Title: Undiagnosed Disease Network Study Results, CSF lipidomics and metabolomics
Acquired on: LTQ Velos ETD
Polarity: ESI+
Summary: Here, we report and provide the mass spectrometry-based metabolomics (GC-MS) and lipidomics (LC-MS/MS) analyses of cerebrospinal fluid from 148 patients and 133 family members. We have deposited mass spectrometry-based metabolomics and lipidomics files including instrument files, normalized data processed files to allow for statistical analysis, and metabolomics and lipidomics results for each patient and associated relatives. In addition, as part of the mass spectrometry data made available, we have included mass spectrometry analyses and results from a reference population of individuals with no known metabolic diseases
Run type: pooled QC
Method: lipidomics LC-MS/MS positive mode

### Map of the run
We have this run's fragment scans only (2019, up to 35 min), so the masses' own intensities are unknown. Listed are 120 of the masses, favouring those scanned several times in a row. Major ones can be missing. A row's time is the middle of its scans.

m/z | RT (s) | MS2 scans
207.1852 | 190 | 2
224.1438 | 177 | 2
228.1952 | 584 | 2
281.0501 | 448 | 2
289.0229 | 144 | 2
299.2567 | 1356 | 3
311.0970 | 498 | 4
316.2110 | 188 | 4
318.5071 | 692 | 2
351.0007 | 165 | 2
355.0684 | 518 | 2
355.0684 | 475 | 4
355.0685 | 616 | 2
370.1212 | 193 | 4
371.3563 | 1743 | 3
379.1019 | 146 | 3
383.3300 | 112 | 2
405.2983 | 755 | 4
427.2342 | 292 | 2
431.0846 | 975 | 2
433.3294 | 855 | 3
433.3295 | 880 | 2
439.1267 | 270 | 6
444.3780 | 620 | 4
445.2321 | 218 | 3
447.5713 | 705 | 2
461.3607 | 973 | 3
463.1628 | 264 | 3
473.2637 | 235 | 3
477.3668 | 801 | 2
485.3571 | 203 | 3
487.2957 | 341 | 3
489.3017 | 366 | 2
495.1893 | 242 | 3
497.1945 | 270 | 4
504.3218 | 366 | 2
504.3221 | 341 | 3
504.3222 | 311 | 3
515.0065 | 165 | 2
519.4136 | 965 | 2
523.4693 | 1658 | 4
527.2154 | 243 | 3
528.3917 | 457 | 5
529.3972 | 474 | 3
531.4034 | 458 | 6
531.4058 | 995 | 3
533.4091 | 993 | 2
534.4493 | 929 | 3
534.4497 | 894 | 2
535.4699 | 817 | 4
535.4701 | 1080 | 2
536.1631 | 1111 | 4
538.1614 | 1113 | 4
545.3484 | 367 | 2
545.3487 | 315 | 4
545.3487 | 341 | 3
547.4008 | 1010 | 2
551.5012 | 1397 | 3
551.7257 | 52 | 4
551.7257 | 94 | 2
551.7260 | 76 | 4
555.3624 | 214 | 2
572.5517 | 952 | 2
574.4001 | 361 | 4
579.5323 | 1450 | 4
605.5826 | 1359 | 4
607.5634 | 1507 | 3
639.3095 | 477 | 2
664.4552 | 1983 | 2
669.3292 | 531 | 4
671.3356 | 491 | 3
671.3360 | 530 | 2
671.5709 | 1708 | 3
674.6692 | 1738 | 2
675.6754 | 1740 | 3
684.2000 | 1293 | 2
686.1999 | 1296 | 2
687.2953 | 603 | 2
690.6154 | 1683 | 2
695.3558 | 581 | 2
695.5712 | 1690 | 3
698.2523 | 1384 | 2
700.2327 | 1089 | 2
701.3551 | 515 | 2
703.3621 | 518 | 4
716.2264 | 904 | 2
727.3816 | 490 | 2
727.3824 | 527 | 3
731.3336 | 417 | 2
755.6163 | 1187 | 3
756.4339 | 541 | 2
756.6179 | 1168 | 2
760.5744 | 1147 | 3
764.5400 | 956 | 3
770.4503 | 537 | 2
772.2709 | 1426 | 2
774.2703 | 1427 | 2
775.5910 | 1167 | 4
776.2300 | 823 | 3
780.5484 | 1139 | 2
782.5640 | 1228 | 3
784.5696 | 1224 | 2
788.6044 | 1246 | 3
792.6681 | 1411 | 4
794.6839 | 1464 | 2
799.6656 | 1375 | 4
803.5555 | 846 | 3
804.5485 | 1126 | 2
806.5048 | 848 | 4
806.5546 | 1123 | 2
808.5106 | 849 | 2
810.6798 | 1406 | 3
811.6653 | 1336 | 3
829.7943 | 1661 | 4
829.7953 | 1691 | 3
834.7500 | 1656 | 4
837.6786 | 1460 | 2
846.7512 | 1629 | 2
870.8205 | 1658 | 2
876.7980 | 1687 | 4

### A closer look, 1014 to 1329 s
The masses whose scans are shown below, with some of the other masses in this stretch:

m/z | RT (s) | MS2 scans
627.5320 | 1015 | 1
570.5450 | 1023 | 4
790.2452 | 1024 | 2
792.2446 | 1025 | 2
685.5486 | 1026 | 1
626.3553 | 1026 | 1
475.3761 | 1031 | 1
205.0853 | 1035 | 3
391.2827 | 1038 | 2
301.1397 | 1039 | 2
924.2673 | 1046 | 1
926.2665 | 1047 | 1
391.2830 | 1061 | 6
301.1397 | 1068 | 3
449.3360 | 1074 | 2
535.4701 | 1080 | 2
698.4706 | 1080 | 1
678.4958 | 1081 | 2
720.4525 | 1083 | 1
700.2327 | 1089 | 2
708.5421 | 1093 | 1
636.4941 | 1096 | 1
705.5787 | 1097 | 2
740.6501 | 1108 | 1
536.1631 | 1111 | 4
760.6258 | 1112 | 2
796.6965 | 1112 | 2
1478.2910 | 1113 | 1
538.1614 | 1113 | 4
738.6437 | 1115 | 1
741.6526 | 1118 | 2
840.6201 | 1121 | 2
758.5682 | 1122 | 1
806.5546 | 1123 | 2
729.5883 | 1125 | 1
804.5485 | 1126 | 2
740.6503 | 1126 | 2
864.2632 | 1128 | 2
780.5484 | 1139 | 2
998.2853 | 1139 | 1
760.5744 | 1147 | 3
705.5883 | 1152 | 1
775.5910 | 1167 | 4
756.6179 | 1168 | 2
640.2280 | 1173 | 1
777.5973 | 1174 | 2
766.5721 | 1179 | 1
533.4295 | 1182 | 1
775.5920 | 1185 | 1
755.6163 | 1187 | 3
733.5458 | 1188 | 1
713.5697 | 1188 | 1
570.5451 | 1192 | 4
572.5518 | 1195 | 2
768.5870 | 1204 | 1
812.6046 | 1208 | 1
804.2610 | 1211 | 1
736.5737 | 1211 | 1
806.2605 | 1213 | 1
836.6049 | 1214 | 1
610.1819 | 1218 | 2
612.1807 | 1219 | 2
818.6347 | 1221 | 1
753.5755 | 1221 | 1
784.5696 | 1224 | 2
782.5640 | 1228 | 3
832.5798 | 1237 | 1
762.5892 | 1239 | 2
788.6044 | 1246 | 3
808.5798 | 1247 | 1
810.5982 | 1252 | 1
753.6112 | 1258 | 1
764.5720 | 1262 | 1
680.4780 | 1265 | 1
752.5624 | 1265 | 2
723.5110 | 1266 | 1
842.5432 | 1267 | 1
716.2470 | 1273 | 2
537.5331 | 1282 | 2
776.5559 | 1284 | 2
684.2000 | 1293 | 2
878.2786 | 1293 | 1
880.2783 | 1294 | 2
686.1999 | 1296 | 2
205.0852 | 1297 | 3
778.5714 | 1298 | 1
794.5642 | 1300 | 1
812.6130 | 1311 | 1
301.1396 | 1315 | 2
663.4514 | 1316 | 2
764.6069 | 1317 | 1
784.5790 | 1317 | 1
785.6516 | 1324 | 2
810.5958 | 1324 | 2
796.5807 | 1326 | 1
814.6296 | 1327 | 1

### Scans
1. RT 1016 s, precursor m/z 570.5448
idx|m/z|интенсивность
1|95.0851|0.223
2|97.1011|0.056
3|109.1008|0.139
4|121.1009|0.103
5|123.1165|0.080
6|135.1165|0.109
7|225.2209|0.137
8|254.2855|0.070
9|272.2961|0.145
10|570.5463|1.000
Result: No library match. Formula: undetermined. Low-mass fragments fit 135.1165 C10H15+, 123.1165 C9H15+, 121.1009 C9H13+, 109.1008 C8H13+, 97.1011 C7H13+, 95.0851 C7H11+.

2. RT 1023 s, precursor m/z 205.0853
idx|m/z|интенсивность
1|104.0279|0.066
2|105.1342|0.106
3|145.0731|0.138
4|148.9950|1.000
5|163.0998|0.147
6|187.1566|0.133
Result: Tentative composition C12H13O3+. This scan alone may not settle the call. Much of the strong signal is not assigned to this ion.

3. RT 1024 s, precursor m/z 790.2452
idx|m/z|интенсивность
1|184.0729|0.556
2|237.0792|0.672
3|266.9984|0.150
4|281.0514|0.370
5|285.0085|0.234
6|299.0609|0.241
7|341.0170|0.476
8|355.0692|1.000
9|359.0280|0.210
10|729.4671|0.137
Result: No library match. Formula: undetermined.

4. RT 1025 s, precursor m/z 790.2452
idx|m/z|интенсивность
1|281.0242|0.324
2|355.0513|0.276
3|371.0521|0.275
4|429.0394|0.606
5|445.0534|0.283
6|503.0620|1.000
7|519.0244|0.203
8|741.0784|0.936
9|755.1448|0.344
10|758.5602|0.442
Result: Reads as siloxane background ion. This scan alone may not settle the call.

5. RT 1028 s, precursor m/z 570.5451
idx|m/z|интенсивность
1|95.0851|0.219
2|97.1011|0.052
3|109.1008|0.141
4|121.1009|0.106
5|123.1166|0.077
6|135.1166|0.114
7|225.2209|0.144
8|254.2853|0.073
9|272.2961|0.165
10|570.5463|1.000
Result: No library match. Formula: undetermined. Low-mass fragments fit 135.1166 C10H15+, 123.1166 C9H15+, 121.1009 C9H13+, 109.1008 C8H13+, 97.1011 C7H13+, 95.0851 C7H11+.

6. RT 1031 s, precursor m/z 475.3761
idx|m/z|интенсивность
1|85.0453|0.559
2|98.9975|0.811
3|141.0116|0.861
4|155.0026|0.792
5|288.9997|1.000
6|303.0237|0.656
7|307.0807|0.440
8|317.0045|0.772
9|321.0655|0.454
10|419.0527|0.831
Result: Tentative composition C30H51O4+. This scan alone may not settle the call. Much of the strong signal is not assigned to this ion.

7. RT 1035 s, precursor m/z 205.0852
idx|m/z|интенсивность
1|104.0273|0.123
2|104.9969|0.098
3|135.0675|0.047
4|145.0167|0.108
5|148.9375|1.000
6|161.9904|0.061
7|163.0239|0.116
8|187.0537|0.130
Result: Tentative composition C12H13O3+. This scan alone may not settle the call. Much of the strong signal is not assigned to this ion.

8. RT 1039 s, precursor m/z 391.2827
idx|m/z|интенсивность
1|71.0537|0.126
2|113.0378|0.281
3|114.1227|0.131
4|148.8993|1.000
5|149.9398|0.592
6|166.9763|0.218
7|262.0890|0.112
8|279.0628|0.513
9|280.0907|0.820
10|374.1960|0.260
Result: Tentative composition C24H39O4+. Much of the strong signal is not assigned to this ion.

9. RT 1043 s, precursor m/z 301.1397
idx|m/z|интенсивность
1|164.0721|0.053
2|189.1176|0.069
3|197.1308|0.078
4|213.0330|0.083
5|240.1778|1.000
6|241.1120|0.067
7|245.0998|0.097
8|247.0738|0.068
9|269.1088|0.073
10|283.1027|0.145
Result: Tentative composition C16H22NaO4+. This ion alone may not settle the call.

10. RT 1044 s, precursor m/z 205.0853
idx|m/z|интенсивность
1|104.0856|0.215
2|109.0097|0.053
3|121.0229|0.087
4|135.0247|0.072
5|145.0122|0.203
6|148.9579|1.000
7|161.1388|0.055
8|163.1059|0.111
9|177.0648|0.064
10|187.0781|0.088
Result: Tentative composition C12H13O3+. This scan alone may not settle the call. Much of the strong signal is not assigned to this ion.

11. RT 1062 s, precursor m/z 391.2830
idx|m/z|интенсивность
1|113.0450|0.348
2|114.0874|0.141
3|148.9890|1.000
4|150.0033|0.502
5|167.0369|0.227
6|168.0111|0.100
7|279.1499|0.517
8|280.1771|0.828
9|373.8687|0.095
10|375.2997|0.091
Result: Tentative composition C24H39O4+. Much of the strong signal is not assigned to this ion.

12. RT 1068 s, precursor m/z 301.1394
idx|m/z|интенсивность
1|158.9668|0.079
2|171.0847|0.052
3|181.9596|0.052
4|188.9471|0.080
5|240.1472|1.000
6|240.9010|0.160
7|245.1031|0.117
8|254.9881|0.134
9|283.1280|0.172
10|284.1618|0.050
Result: Tentative composition C16H22NaO4+. This scan alone may not settle the call.
Peak assignments: 240.1472 C15H21NaO+•

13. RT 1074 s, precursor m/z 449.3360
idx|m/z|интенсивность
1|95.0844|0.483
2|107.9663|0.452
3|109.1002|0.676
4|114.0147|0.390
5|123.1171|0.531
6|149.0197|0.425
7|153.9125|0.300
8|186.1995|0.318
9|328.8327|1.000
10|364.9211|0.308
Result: Tentative composition C26H45N2O4+.

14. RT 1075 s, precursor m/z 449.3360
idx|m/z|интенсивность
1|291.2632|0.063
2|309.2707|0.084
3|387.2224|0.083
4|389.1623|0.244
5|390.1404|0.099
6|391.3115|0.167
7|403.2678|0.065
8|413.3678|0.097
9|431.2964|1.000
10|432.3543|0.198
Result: Tentative composition C26H45N2O4+. This scan alone may not settle the call. Much of the strong signal is not assigned to this ion.

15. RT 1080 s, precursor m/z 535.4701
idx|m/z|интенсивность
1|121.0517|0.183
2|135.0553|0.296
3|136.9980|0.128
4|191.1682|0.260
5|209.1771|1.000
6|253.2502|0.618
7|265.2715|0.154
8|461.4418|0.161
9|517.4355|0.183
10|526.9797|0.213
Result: The ion is C34H63O4+. This scan alone may not settle the call. Much of the strong signal is not assigned to this ion.

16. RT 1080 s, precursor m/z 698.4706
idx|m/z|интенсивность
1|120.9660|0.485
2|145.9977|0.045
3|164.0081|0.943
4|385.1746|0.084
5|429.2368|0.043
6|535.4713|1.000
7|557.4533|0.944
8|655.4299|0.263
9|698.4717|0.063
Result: Likely formula C36H70NO8P ([M+Na]+, ion C36H70NNaO8P+). Likely class: Glycerophospholipids.
Peak assignments: 145.9977 C2H6NNaO3P+ | 164.0081 C2H8NNaO4P+ | 385.1746 C17H31NaO6P+ | 429.2368 C20H39NaO6P+ | 535.4713 C34H63O4+ (loss of C2H7NNaO4P) | 557.4533 C34H62NaO4+ (loss of C2H8NO4P) | 655.4299 C34H65NaO8P+ (loss of C2H5N) | 698.4717 precursor

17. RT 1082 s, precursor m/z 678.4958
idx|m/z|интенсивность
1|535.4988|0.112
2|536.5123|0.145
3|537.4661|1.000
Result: A weak lead: PE 31:1, C36H70NO8P, [M+H]+. The selected precursor is its M+2 isotope peak.

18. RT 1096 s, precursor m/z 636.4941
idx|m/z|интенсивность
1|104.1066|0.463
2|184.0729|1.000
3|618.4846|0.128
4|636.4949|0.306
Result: Lipid LPC 26:0 (C34H70NO7P, [M+H]+), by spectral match.
Peak assignments: 104.1066 C5H14NO+ | 184.0729 C5H15NO4P+ | 618.4846 C34H69NO6P+ (loss of H2O) | 636.4949 precursor

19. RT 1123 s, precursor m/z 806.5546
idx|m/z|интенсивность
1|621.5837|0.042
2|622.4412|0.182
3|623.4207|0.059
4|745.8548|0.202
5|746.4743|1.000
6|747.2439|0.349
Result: Tentative composition C44H80NNaO8P+. The selected precursor is its M+2 isotope peak.

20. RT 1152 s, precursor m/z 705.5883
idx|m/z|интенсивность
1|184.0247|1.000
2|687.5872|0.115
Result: Tentative composition C39H82N2O6P+.

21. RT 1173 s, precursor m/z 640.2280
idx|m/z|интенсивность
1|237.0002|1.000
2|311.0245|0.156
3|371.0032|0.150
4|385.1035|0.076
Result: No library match. Formula candidates: C30H37F3N3O7S+, score 0.37.

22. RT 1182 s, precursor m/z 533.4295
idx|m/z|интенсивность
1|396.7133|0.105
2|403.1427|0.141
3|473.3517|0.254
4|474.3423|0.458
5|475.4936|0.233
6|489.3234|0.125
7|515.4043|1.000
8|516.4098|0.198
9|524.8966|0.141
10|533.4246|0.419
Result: Tentative composition C32H57N2O4+.

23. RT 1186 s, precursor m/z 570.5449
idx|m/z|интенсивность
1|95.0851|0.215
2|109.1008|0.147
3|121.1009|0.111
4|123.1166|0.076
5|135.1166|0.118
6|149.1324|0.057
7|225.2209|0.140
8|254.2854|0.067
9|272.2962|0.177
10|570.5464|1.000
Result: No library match. Formula: undetermined. Low-mass fragments fit 149.1324 C11H17+, 135.1166 C10H15+, 123.1166 C9H15+, 121.1009 C9H13+, 109.1008 C8H13+, 95.0851 C7H11+.

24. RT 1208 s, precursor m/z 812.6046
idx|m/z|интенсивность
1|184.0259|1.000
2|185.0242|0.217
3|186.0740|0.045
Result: Tentative composition C46H85NO8P+. The selected precursor is its M+2 isotope peak.

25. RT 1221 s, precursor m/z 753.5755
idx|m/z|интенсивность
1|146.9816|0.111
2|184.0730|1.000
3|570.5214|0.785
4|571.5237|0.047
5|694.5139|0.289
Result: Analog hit: PC 36:1 | [M+Na]+ | delta -57.0215 | -C2H3NO. So [M+Na]+ of C42H83O7P. Treat the relationship as a lead only.
Peak assignments: 146.9816 C2H5NaO4P+

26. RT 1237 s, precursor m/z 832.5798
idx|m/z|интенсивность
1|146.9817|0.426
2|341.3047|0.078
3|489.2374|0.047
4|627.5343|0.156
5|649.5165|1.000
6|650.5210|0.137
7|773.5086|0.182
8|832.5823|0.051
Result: A weak lead: PC 38:4, C46H84NO8P, [M+Na]+.
Peak assignments: 146.9817 C2H5NaO4P+ | 341.3047 C21H41O3+ | 489.2374 C25H39NaO6P+ | 627.5343 C41H71O4+ | 773.5086 C43H75NaO8P+ (loss of C3H9N) | 832.5823 precursor

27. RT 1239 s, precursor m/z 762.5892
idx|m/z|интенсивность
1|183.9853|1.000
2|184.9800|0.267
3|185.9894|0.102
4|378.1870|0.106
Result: Tentative composition C42H83NO8P+. The selected precursor is its M+2 isotope peak.

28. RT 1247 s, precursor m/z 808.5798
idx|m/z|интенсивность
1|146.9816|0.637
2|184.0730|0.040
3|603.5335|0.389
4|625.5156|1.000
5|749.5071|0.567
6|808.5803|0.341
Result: Tentative composition C44H84NNaO8P+. Likely class: Glycerophospholipids.
Peak assignments: 146.9816 C2H5NaO4P+ | 603.5335 C39H71O4+ | 749.5071 C41H75NaO8P+ (loss of C3H9N) | 808.5803 precursor

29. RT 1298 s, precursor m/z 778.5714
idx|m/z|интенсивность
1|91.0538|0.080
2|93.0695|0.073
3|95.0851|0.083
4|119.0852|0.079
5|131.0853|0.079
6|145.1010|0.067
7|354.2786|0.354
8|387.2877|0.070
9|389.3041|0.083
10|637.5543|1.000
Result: Likely formula C45H80NO7P ([M+H]+, ion C45H81NO7P+).
Peak assignments: 91.0538 C7H7+ | 93.0695 C7H9+ | 95.0851 C7H11+ | 119.0852 C9H11+ | 131.0853 C10H11+ | 145.1010 C11H13+ | 354.2786 C24H36NO+ | 387.2877 C25H39O3+ | 389.3041 C25H41O3+ | 637.5543 C43H73O3+ (loss of C2H8NO4P)

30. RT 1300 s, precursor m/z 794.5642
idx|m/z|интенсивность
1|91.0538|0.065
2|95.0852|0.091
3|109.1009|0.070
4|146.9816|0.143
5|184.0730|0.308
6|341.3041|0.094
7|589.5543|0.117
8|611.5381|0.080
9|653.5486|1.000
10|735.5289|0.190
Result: The ion is C45H81NO8P+.
Peak assignments: 91.0538 C7H7+ | 95.0852 C7H11+ | 109.1009 C8H13+ | 184.0730 C5H15NO4P+ | 341.3041 C21H41O3+ | 589.5543 C39H73O3+ | 611.5381 C41H71O3+ (loss of C4H10NO5P) | 653.5486 C43H73O4+ (loss of C2H8NO4P) | 735.5289 C43H76O7P+ (loss of C2H5NO)

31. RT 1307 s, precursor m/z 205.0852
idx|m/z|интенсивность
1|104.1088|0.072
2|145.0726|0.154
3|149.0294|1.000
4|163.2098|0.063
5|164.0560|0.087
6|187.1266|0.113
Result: Tentative composition C12H13O3+. This scan alone may not settle the call. Much of the strong signal is not assigned to this ion.

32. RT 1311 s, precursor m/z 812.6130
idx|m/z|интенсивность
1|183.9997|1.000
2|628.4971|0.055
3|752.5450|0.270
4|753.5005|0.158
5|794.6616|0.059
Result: A weak lead: PC 38:3, C46H86NO8P, [M+H]+. This scan alone may not settle the call.
Peak assignments: 183.9997 C3H7NO6P+

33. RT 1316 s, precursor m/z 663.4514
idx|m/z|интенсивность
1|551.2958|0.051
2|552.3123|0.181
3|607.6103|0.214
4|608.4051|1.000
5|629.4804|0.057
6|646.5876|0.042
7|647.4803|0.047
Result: The ion is C42H64O4P+. This scan alone may not settle the call. Much of the strong signal is not assigned to this ion.

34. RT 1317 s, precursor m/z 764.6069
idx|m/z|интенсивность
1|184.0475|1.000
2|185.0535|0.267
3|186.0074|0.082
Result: Tentative composition C42H85NO8P+. The selected precursor is its M+2 isotope peak.

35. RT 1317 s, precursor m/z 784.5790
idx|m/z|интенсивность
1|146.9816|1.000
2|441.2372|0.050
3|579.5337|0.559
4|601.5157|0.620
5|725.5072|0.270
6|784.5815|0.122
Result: Tentative composition C42H84NNaO8P+.
Peak assignments: 146.9816 C2H5NaO4P+ | 441.2372 C21H39NaO6P+ | 579.5337 C37H71O4+ | 601.5157 C37H70NaO4+ (loss of C5H14NO4P) | 725.5072 C39H75NaO8P+ (loss of C3H9N) | 784.5815 precursor

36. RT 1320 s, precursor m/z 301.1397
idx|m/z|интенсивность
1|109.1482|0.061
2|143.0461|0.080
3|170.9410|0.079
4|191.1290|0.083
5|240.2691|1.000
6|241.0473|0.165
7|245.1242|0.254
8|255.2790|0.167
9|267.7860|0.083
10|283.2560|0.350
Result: Tentative composition C16H22NaO4+. This ion alone may not settle the call.

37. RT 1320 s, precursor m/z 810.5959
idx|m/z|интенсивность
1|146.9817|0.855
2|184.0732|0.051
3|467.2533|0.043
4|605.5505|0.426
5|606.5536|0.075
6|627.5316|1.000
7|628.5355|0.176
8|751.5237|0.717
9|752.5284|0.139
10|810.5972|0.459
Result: The ion is C44H86NNaO8P+. Likely class: Glycerophospholipids.
Peak assignments: 146.9817 C2H5NaO4P+ | 467.2533 C23H41NaO6P+ | 605.5505 C39H73O4+ | 751.5237 C41H77NaO8P+ (loss of C3H9N) | 810.5972 precursor

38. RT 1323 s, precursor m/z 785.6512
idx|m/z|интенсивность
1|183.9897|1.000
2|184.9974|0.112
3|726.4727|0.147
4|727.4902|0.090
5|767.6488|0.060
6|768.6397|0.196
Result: Tentative composition C45H90N2O6P+. This scan alone may not settle the call.

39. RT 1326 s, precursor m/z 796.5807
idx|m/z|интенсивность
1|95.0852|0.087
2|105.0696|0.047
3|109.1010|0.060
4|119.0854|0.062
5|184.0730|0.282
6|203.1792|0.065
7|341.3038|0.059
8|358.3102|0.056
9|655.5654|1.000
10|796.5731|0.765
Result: Precursor ion composition C45H83NO8P+; no structure assigned.
Peak assignments: 95.0852 C7H11+ | 105.0696 C8H9+ | 109.1010 C8H13+ | 119.0854 C9H11+ | 184.0730 C5H15NO4P+ | 203.1792 C15H23+ | 341.3038 C21H41O3+ | 358.3102 C24H40NO+ | 655.5654 C43H75O4+ (loss of C2H8NO4P)

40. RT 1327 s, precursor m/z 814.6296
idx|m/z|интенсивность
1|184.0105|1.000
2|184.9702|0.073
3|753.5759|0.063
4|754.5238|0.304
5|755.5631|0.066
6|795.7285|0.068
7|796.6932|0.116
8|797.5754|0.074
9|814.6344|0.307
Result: Tentative composition C46H89NO8P+. This scan alone may not settle the call.

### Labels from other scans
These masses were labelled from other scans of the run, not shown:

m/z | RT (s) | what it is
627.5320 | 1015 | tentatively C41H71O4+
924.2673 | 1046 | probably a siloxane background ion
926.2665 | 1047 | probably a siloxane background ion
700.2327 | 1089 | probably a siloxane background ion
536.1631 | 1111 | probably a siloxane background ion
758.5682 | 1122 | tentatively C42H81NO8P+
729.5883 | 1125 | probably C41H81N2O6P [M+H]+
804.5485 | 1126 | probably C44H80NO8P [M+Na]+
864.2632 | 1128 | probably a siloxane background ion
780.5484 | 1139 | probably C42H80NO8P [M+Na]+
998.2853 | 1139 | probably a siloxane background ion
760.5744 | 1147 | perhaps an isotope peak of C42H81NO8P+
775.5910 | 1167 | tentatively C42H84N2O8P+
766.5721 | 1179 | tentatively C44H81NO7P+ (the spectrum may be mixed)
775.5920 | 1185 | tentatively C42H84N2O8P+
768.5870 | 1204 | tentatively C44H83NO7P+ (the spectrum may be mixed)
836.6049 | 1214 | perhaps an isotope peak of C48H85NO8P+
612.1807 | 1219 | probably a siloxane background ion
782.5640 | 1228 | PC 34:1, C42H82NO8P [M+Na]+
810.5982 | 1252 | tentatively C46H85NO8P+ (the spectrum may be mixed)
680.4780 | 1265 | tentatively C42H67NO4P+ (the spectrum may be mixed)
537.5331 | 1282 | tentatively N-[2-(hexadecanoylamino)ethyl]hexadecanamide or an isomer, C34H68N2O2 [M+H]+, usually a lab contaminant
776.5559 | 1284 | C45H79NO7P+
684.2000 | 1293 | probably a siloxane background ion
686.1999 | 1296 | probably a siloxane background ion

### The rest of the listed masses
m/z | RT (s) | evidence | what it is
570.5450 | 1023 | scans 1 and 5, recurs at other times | no label (perhaps background, or a peak's tail)
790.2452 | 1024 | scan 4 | probably a siloxane background ion
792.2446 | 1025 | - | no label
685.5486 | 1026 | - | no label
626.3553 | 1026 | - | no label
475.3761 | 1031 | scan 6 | tentatively C30H51O4+ (the spectrum may be mixed)
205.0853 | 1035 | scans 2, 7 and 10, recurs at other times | tentatively C12H13O3+ (the spectrum may be mixed) (perhaps background, or a peak's tail)
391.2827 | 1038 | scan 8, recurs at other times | tentatively C24H39O4+ (the spectrum may be mixed) (perhaps background, or a peak's tail)
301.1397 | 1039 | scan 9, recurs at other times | tentatively C16H22NaO4+ (perhaps background, or a peak's tail)
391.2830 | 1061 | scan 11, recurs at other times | tentatively C24H39O4+ (the spectrum may be mixed) (perhaps background, or a peak's tail)
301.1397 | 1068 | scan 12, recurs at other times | tentatively C16H22NaO4+ (perhaps background, or a peak's tail)
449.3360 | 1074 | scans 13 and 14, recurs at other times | tentatively C26H45N2O4+ (perhaps background, or a peak's tail)
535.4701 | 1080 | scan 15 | probably C34H63O4+ (the spectrum may be mixed)
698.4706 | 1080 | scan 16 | probably C36H70NO8P [M+Na]+
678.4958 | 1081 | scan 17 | perhaps an isotope peak of C36H71NO8P+
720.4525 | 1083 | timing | probably [M+2Na-H]+ of the molecule that gives 698.4706 (C36H70NO8P)
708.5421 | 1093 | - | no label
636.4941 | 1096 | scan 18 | putatively LPC 26:0, C34H70NO7P [M+H]+
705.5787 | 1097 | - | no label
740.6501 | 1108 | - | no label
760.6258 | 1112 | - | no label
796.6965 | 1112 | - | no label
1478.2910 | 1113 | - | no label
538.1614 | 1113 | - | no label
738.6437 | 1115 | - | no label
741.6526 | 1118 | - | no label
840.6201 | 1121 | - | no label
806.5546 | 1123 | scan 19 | perhaps an isotope peak of C44H80NNaO8P+
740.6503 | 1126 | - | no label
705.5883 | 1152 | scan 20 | tentatively C39H82N2O6P+
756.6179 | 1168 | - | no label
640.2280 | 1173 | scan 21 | no label
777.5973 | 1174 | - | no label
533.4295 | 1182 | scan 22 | tentatively C32H57N2O4+
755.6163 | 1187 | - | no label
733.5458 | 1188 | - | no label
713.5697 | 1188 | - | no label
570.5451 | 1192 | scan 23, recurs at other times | no label (perhaps background, or a peak's tail)
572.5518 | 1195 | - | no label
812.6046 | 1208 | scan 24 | perhaps an isotope peak of C46H85NO8P+
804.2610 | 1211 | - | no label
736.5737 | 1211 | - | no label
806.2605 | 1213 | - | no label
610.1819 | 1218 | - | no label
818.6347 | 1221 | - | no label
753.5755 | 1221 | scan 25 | probably C42H83O7P [M+Na]+
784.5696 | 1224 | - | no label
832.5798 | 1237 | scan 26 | tentatively PC 38:4, C46H84NO8P [M+Na]+
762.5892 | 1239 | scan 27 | perhaps an isotope peak of C42H83NO8P+
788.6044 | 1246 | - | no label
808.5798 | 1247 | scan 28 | tentatively C44H84NNaO8P+
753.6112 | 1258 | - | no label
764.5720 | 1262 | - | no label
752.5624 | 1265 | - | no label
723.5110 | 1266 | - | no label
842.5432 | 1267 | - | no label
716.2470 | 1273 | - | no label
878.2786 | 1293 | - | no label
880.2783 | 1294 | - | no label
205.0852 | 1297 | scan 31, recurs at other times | tentatively C12H13O3+ (the spectrum may be mixed) (perhaps background, or a peak's tail)
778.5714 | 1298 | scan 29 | probably C45H80NO7P [M+H]+
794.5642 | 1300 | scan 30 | C45H81NO8P+
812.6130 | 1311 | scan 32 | tentatively PC 38:3, C46H86NO8P [M+H]+
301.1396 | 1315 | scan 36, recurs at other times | tentatively C16H22NaO4+ (perhaps background, or a peak's tail)
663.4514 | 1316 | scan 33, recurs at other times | probably C42H64O4P+ (the spectrum may be mixed) (perhaps background, or a peak's tail)
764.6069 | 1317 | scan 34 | perhaps an isotope peak of C42H85NO8P+
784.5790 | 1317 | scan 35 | tentatively C42H84NNaO8P+
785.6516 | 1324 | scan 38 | tentatively C45H90N2O6P+
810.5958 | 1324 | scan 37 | C44H86NNaO8P+
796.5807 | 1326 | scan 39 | C45H83NO8P+
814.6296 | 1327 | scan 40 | tentatively C46H89NO8P+

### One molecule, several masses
- At 1080 s, 2 masses probably come from one molecule, C36H70NO8P: 698.4706 [M+Na]+ and 720.4525 [M+2Na-H]+.